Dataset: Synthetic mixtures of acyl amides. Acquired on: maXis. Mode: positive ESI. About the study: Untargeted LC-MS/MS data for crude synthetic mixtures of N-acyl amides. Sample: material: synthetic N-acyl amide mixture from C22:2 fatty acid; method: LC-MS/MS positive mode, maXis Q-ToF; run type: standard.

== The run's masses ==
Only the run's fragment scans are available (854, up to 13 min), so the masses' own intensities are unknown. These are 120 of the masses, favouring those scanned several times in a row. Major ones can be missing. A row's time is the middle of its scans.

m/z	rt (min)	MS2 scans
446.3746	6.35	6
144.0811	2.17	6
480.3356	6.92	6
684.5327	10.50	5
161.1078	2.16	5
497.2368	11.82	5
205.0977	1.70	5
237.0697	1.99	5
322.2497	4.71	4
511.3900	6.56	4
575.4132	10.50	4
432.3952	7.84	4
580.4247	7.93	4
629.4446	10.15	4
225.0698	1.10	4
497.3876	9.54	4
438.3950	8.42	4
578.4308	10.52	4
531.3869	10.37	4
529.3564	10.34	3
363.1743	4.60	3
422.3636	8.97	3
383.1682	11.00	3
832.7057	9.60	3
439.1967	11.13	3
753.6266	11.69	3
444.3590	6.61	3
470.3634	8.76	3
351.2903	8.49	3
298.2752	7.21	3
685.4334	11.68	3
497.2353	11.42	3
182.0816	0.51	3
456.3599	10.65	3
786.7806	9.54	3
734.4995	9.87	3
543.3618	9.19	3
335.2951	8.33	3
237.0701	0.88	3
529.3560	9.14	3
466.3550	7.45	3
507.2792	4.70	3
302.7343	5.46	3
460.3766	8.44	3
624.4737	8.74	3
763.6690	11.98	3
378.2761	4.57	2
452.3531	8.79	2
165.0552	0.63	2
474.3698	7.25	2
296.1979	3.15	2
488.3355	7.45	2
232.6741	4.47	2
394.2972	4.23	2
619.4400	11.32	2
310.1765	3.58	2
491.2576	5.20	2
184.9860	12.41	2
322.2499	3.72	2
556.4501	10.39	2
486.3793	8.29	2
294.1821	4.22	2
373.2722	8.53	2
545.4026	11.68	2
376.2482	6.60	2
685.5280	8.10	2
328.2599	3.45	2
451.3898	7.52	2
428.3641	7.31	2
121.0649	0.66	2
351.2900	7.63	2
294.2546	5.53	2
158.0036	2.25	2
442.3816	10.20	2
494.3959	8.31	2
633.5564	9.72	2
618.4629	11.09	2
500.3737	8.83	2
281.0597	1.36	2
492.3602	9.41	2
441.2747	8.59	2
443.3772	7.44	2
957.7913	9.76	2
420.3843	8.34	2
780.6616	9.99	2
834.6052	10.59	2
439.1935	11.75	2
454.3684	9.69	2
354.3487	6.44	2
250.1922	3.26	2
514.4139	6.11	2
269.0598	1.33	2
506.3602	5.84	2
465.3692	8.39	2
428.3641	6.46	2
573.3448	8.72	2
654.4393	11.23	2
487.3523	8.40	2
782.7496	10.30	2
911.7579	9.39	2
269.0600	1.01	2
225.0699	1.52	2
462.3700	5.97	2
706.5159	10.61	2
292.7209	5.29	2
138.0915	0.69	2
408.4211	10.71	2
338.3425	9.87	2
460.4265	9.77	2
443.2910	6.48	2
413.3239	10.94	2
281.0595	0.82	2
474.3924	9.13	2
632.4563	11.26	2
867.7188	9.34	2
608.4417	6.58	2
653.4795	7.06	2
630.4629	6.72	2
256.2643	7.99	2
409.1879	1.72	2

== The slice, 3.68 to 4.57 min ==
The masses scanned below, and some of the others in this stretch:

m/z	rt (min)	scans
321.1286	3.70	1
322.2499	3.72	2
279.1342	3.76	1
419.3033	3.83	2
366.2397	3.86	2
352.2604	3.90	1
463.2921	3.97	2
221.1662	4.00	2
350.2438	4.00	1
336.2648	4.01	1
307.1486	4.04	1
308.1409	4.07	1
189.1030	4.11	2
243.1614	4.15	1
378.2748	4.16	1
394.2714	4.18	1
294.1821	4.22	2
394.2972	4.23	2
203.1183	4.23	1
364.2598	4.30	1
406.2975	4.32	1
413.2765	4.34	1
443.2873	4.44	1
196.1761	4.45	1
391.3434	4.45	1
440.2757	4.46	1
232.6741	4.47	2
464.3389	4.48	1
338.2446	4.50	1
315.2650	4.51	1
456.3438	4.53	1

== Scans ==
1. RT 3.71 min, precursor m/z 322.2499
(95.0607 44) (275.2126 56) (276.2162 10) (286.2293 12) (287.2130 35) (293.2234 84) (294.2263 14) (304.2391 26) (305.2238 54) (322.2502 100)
Likely formula C18H31N3O2 ([M+H]+, ion C18H32N3O2+).
Peak formulas, by exact mass: 322.2502: C18H32N3O2+ (precursor) | 305.2238: C18H29N2O2+ (loss of NH3) | 304.2391: C18H30N3O+ (loss of H2O) | 293.2234: C17H29N2O2+ (loss of CH3N) | 287.2130: C18H27N2O+ (loss of H2O + NH3) | 286.2293: C18H28N3+ (loss of 2 H2O) | 275.2126: C17H27N2O+ (loss of CH5NO) | 95.0607: C5H7N2+
Possible structures for C18H31N3O2 [M+H]+ (probability): O=C(O)CCCCCCCCCCCC1NCCc2[nH]cnc21 (in silico), p=16% | not listed, p=84%

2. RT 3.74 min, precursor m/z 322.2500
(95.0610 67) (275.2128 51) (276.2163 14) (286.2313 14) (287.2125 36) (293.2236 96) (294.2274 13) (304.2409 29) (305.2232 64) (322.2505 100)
Likely formula C18H31N3O2 ([M+H]+, ion C18H32N3O2+).
Peak formulas, by exact mass: 322.2505: C18H32N3O2+ (precursor) | 305.2232: C18H29N2O2+ (loss of NH3) | 293.2236: C17H29N2O2+ (loss of CH3N) | 287.2125: C18H27N2O+ (loss of H2O + NH3) | 275.2128: C17H27N2O+ (loss of CH5NO) | 95.0610: C5H7N2+
Possible structures for C18H31N3O2 [M+H]+ (probability): O=C(O)CCCCCCCCCCCC1NCCc2[nH]cnc21 (in silico), p=16% | not listed, p=84%

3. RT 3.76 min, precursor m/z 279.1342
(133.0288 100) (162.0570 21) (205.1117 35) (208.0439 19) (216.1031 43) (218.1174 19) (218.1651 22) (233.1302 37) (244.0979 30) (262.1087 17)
Best ion formula, uncertain: C14H19N2O4+.
Peak formulas, by exact mass: 262.1087: C14H16NO4+ (loss of NH3) | 244.0979: C14H14NO3+ (loss of H2O + NH3) | 218.1174: C13H16NO2+ (loss of CH3NO2) | 216.1031: C13H14NO2+ (loss of CH5NO2) | 133.0288: C8H5O2+

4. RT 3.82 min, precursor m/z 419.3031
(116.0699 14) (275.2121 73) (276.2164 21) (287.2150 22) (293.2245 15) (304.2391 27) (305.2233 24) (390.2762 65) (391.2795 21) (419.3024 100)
Candidate ion formulas, none certain: C23H39N4O3+, score 0.66. If right, neutral C23H38N4O3, [M+H]+. If C23H39N4O3+: fragments: 390.2762 C22H36N3O3+, 305.2233 C18H29N2O2+, 304.2391 C18H30N3O+, 275.2121 C17H27N2O+, 116.0699 C5H10NO2+.

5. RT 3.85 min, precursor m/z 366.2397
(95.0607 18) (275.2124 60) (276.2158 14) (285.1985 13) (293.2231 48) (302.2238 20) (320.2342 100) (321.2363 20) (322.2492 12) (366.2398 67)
Likely formula C19H31N3O4 ([M+H]+, ion C19H32N3O4+). Likely class: Carboxylic acids and derivatives.
Peak formulas, by exact mass: 366.2398: C19H32N3O4+ (precursor) | 322.2492: C18H32N3O2+ (loss of CO2) | 320.2342: C18H30N3O2+ (loss of CH2O2) | 302.2238: C18H28N3O+ (loss of CH2O2 + H2O) | 293.2231: C17H29N2O2+ (loss of C2H3NO2) | 275.2124: C17H27N2O+ (loss of C2H5NO3) | 95.0607: C5H7N2+

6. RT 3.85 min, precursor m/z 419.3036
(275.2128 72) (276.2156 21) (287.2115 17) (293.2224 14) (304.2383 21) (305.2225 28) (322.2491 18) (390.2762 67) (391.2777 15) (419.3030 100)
Candidate ion formulas, none certain: C23H39N4O3+, score 0.73. If right, neutral C23H38N4O3, [M+H]+. If C23H39N4O3+: fragments: 390.2762 C22H36N3O3+, 322.2491 C18H32N3O2+, 305.2225 C18H29N2O2+, 304.2383 C18H30N3O+, 293.2224 C17H29N2O2+, 287.2115 C18H27N2O+, 275.2128 C17H27N2O+.

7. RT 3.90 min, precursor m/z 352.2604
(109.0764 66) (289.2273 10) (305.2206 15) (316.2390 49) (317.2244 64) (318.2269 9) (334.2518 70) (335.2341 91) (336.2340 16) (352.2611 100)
Best ion formula, uncertain: C19H34N3O3+.
Peak formulas, by exact mass: 352.2611: C19H34N3O3+ (precursor) | 335.2341: C19H31N2O3+ (loss of NH3) | 317.2244: C19H29N2O2+ (loss of H2O + NH3) | 316.2390: C19H30N3O+ (loss of 2 H2O) | 289.2273: C18H29N2O+ (loss of CH5NO2) | 109.0764: C6H9N2+

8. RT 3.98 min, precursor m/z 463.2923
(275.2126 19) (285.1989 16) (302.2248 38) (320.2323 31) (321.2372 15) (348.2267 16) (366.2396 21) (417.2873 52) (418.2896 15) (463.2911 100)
Precursor loses CH2O2 to 417.2873.

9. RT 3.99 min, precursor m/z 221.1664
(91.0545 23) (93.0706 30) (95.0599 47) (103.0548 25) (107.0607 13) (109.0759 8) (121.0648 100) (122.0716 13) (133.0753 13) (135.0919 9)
Fragments with one fitting formula: 135.0919 C8H11N2+, 109.0759 C6H9N2+, 107.0607 C6H7N2+, 103.0548 C8H7+, 93.0706 C7H9+, 91.0545 C7H7+. Possible markers: 91.0545 (benzyl or tropylium).

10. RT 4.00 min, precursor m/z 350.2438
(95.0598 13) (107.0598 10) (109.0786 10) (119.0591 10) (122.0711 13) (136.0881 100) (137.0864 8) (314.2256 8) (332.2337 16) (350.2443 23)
Precursor loses H2O to 332.2337. Candidate ion formulas, none certain: C19H32N3O3+, score 0.83. If right, neutral C19H31N3O3, [M+H]+. If C19H32N3O3+: fragments: 332.2337 C19H30N3O2+, 122.0711 C6H8N3+, 107.0598 C6H7N2+, 95.0598 C5H7N2+.

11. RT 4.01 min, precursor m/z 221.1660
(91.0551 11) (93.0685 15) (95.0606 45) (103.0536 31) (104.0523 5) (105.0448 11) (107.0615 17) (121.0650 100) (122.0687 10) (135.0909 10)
Fragments with one fitting formula: 121.0650 C8H9O+, 105.0448 C6H5N2+, 95.0606 C5H7N2+, 91.0551 C7H7+.

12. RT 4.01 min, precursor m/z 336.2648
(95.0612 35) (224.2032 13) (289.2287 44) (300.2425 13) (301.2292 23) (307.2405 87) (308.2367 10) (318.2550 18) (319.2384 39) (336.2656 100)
Best ion formula, uncertain: C19H34N3O2+.
Peak formulas, by exact mass: 336.2656: C19H34N3O2+ (precursor) | 319.2384: C19H31N2O2+ (loss of NH3) | 318.2550: C19H32N3O+ (loss of H2O) | 301.2292: C19H29N2O+ (loss of H2O + NH3) | 289.2287: C18H29N2O+ (loss of CH5NO) | 95.0612: C5H7N2+

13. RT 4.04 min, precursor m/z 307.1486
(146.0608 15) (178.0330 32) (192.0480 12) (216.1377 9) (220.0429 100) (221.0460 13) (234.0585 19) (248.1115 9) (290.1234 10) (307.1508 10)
Candidate ion formulas, none certain: C16H23N2O2S+, score 0.69. If right, neutral C16H22N2O2S, [M+H]+. If C16H23N2O2S+: fragment formulas: 248.1115 C14H18NOS+, 234.0585 C12H12NO2S+, 220.0429 C11H10NO2S+, 216.1377 C14H18NO+, 192.0480 C10H10NOS+, 178.0330 C9H8NOS+, 146.0608 C9H8NO+.

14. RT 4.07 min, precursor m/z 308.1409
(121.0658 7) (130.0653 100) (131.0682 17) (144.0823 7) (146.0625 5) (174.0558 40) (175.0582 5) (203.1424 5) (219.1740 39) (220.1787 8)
Fragments with one fitting formula: 130.0653 C9H8N+. Possible markers: 130.0653 (indole methylene). Candidate ion formulas, none certain: C16H23NO3P+, score 0.10.

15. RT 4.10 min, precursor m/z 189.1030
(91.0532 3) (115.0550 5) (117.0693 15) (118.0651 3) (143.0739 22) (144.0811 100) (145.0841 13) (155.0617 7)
Tentatively N-[2-(1H-indol-3-yl)ethyl]formamide, O=CNCCc1c[nH]c2ccccc12 (C11H12N2O, [M+H]+).
Peak formulas, by exact mass: 143.0739: C10H9N+• | 117.0693: C9H9+ (loss of C2H4N2O) | 115.0550: C9H7+ (loss of C2H6N2O)
Possible structures for C11H12N2O [M+H]+ (probability): N-[2-(1H-indol-3-yl)ethyl]formamide, O=CNCCc1c[nH]c2ccccc12, p=55% | N-[1-(1H-indol-3-yl)ethyl]formamide, CC(NC=O)c1c[nH]c2ccccc12, p=6% | not listed, p=39%

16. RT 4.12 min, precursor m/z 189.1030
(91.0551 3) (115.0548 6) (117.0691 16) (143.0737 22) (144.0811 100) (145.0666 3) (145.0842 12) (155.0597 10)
Tentatively N-[2-(1H-indol-3-yl)ethyl]formamide, O=CNCCc1c[nH]c2ccccc12 (C11H12N2O, [M+H]+). Likely class: Indoles and derivatives.
Peak formulas, by exact mass: 155.0597: C10H7N2+ | 143.0737: C10H9N+• | 115.0548: C9H7+ (loss of C2H6N2O)
Possible structures for C11H12N2O [M+H]+ (probability): N-[2-(1H-indol-3-yl)ethyl]formamide, O=CNCCc1c[nH]c2ccccc12, p=55% | N-[1-(1H-indol-3-yl)ethyl]formamide, CC(NC=O)c1c[nH]c2ccccc12, p=6% | not listed, p=39%

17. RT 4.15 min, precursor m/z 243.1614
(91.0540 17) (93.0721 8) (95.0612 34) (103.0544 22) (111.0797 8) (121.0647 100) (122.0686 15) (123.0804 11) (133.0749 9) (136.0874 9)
Fragments with one fitting formula: 95.0612 C5H7N2+.

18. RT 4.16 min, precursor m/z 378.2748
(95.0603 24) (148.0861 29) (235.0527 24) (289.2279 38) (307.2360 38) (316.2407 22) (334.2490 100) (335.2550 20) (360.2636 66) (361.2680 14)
Precursor loses H2O to 360.2636. Fragments with one fitting formula: 95.0603 C5H7N2+. Candidate ion formulas, none certain: C21H36N3O3+, score 0.49.

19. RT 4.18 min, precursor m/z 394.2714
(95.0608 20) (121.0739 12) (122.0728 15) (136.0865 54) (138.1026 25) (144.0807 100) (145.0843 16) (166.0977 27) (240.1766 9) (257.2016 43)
Fragments with one fitting formula: 166.0977 C8H12N3O+, 138.1026 C7H12N3+, 136.0865 C7H10N3+, 95.0608 C5H7N2+. Candidate ion formulas, none certain: C21H36N3O4+, score 0.32.

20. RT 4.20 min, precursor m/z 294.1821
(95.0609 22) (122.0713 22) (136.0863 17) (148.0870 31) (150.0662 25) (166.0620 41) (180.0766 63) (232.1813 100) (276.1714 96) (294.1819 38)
Best ion formula, uncertain: C15H24N3O3+.
Peak formulas, by exact mass: 294.1819: C15H24N3O3+ (precursor) | 276.1714: C15H22N3O2+ (loss of H2O) | 232.1813: C14H22N3+ (loss of CH2O3) | 180.0766: C8H10N3O2+ | 166.0620: C7H8N3O2+ | 150.0662: C7H8N3O+ | 148.0870: C8H10N3+ | 136.0863: C7H10N3+ | 122.0713: C6H8N3+ | 95.0609: C5H7N2+

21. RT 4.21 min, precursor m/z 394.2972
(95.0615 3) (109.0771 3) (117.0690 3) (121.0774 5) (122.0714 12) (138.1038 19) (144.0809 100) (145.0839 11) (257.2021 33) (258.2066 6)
Fragments with one fitting formula: 122.0714 C6H8N3+.

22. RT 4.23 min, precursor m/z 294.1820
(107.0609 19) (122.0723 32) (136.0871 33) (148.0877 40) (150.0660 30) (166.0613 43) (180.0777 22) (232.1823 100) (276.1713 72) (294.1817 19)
Best ion formula, uncertain: C15H24N3O3+.
Peak formulas, by exact mass: 294.1817: C15H24N3O3+ (precursor) | 276.1713: C15H22N3O2+ (loss of H2O) | 232.1823: C14H22N3+ (loss of CH2O3) | 180.0777: C8H10N3O2+ | 166.0613: C7H8N3O2+ | 150.0660: C7H8N3O+ | 148.0877: C8H10N3+ | 136.0871: C7H10N3+ | 122.0723: C6H8N3+ | 107.0609: C6H7N2+

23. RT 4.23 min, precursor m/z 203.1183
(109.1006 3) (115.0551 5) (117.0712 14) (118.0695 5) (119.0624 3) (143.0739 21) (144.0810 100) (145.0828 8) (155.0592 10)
Neutral formula C12H14N2O ([M+H]+); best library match N-Acetyltryptamine, SMILES CC(=O)NCCc1c[nH]c2ccccc12.
Peak formulas, by exact mass: 143.0739: C10H9N+• | 115.0551: C9H7+ (loss of C3H8N2O)

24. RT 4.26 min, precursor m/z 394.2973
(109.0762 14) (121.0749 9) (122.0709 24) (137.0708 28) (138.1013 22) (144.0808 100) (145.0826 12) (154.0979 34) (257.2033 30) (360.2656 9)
Fragments with one fitting formula: 154.0979 C7H12N3O+, 122.0709 C6H8N3+, 109.0762 C6H9N2+.

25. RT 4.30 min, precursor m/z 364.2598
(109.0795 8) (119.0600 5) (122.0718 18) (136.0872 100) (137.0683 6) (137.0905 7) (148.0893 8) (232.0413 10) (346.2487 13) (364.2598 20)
Best ion formula, uncertain: C20H34N3O3+.
Peak formulas, by exact mass: 364.2598: C20H34N3O3+ (precursor) | 346.2487: C20H32N3O2+ (loss of H2O) | 136.0872: C7H10N3+ | 122.0718: C6H8N3+ | 119.0600: C7H7N2+

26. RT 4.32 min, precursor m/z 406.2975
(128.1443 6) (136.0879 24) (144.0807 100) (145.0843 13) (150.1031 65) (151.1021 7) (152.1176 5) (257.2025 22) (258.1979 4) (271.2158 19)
Fragments with one fitting formula: 128.1443 C8H18N+.

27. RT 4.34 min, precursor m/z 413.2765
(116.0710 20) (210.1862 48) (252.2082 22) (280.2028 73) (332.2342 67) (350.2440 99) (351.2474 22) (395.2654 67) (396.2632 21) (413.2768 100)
Likely formula C20H36N4O5 ([M+H]+, ion C20H37N4O5+).
Peak formulas, by exact mass: 413.2768: C20H37N4O5+ (precursor) | 395.2654: C20H35N4O4+ (loss of H2O) | 350.2440: C19H32N3O3+ (loss of CH5NO2) | 332.2342: C19H30N3O2+ | 280.2028: C15H26N3O2+ | 252.2082: C14H26N3O+ | 210.1862: C13H24NO+ | 116.0710: C5H10NO2+

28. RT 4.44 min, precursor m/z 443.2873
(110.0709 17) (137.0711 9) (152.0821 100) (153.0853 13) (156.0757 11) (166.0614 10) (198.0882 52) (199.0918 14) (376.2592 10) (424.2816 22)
Fragments with one fitting formula: 152.0821 C7H10N3O+, 137.0711 C7H9N2O+, 110.0709 C5H8N3+. Possible markers: 110.0709 (histidine immonium).

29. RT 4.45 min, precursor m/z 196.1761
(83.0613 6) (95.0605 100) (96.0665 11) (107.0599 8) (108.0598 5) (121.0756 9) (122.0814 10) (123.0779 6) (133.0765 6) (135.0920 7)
Unknown.

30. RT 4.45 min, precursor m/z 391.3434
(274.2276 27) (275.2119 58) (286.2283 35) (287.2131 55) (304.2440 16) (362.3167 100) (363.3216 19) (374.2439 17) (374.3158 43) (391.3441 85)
Best ion formula, uncertain: C23H43N4O+.
Peak formulas, by exact mass: 391.3441: C23H43N4O+ (precursor) | 374.3158: C23H40N3O+ (loss of NH3) | 362.3167: C22H40N3O+ (loss of CH3N) | 275.2119: C17H27N2O+ | 274.2276: C17H28N3+

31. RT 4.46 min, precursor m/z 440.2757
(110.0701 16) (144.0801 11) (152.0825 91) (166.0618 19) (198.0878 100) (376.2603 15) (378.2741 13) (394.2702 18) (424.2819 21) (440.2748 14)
Precursor loses CH2O2 to 394.2702, CH2O2 + H2O to 376.2603. Candidate ion formulas, none certain: C22H38N3O6+, score 0.88. If right, neutral C22H37N3O6, [M+H]+. If C22H38N3O6+: assigned product ions: 394.2702 C21H36N3O4+, 378.2741 C21H36N3O3+, 376.2603 C21H34N3O3+, 198.0878 C8H12N3O3+, 166.0618 C7H8N3O2+, 152.0825 C7H10N3O+.

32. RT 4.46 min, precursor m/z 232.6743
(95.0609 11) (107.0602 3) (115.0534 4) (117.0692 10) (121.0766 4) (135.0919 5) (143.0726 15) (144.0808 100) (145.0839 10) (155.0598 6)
Unknown.

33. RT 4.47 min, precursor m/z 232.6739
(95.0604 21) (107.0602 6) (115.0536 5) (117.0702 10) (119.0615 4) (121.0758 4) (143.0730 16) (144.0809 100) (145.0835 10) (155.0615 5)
No confident match or formula.

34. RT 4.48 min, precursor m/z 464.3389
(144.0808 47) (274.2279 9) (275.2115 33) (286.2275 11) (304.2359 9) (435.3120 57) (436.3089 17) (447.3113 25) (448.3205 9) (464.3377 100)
Best ion formula, uncertain: C28H42N5O+.
Peak formulas, by exact mass: 464.3377: C28H42N5O+ (precursor) | 448.3205: C28H40N4O+• | 447.3113: C28H39N4O+ (loss of NH3) | 436.3089: C26H38N5O+ (loss of C2H4) | 435.3120: C27H39N4O+ (loss of CH3N) | 286.2275: C18H28N3+ | 275.2115: C17H27N2O+ | 274.2279: C17H28N3+

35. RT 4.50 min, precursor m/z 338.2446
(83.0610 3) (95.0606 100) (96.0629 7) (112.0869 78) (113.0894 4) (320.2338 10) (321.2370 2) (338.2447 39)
Likely formula C18H31N3O3 ([M+H]+, ion C18H32N3O3+). Likely class: Fatty Acyls.
Peak formulas, by exact mass: 338.2447: C18H32N3O3+ (precursor) | 320.2338: C18H30N3O2+ (loss of H2O) | 112.0869: C5H10N3+ | 95.0606: C5H7N2+
Possible structures for C18H31N3O3 [M+H]+ (probability): O=C(O)CCCCCCCCCCCC(=O)NCCc1cnc[nH]1 (in silico), p=18% | His-C12:0, CCCCCCCCCCCC(=O)NC(Cc1ncc[nH]1)C(=O)O, p=4% | not listed, p=78%

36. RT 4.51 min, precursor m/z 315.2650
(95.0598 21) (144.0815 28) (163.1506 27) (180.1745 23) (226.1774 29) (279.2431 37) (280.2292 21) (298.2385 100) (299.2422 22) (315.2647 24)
The ion is C17H35N2O3+.
Peak formulas, by exact mass: 315.2647: C17H35N2O3+ (precursor) | 298.2385: C17H32NO3+ (loss of NH3) | 279.2431: C17H31N2O+ (loss of 2 H2O) | 180.1745: C12H22N+ | 95.0598: C5H7N2+

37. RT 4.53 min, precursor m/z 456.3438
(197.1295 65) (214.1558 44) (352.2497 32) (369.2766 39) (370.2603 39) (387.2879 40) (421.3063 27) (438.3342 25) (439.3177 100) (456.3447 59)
Formula only (level 4): C24H45N3O5, [M+H]+.
Peak formulas, by exact mass: 456.3447: C24H46N3O5+ (precursor) | 439.3177: C24H43N2O5+ (loss of NH3) | 438.3342: C24H44N3O4+ (loss of H2O) | 421.3063: C24H41N2O4+ (loss of H2O + NH3) | 387.2879: C23H37N3O2+• | 370.2603: C20H36NO5+ (loss of C4H10N2) | 369.2766: C20H37N2O4+ (loss of C4H9NO) | 352.2497: C20H34NO4+ | 214.1558: C10H20N3O2+ | 197.1295: C10H17N2O2+

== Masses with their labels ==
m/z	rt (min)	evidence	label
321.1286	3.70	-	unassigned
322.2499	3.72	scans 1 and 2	probably C18H31N3O2 [M+H]+
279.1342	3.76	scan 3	tentatively C14H19N2O4+
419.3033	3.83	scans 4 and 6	unassigned
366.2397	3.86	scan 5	probably C19H31N3O4 [M+H]+
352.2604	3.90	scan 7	tentatively C19H34N3O3+
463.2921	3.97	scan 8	unassigned
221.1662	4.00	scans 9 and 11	unassigned
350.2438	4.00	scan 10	unassigned
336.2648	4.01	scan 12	tentatively C19H34N3O2+
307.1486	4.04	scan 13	unassigned
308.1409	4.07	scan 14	unassigned
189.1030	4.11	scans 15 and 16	tentatively N-[2-(1H-indol-3-yl)ethyl]formamide, C11H12N2O [M+H]+
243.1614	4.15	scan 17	unassigned
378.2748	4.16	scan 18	unassigned
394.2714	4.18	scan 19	unassigned
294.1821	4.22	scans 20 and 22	tentatively C15H24N3O3+
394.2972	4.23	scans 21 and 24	unassigned
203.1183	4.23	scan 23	putatively N-Acetyltryptamine, C12H14N2O [M+H]+
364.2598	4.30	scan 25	tentatively C20H34N3O3+
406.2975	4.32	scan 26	unassigned
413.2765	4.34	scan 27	probably C20H36N4O5 [M+H]+
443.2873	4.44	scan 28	unassigned
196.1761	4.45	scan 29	unassigned
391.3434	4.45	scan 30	tentatively C23H43N4O+
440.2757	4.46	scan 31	unassigned
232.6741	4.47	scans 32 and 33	unassigned
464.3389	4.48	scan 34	tentatively C28H42N5O+
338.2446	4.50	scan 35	probably C18H31N3O3 [M+H]+
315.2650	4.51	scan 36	C17H35N2O3+
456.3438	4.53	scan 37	probably C24H45N3O5 [M+H]+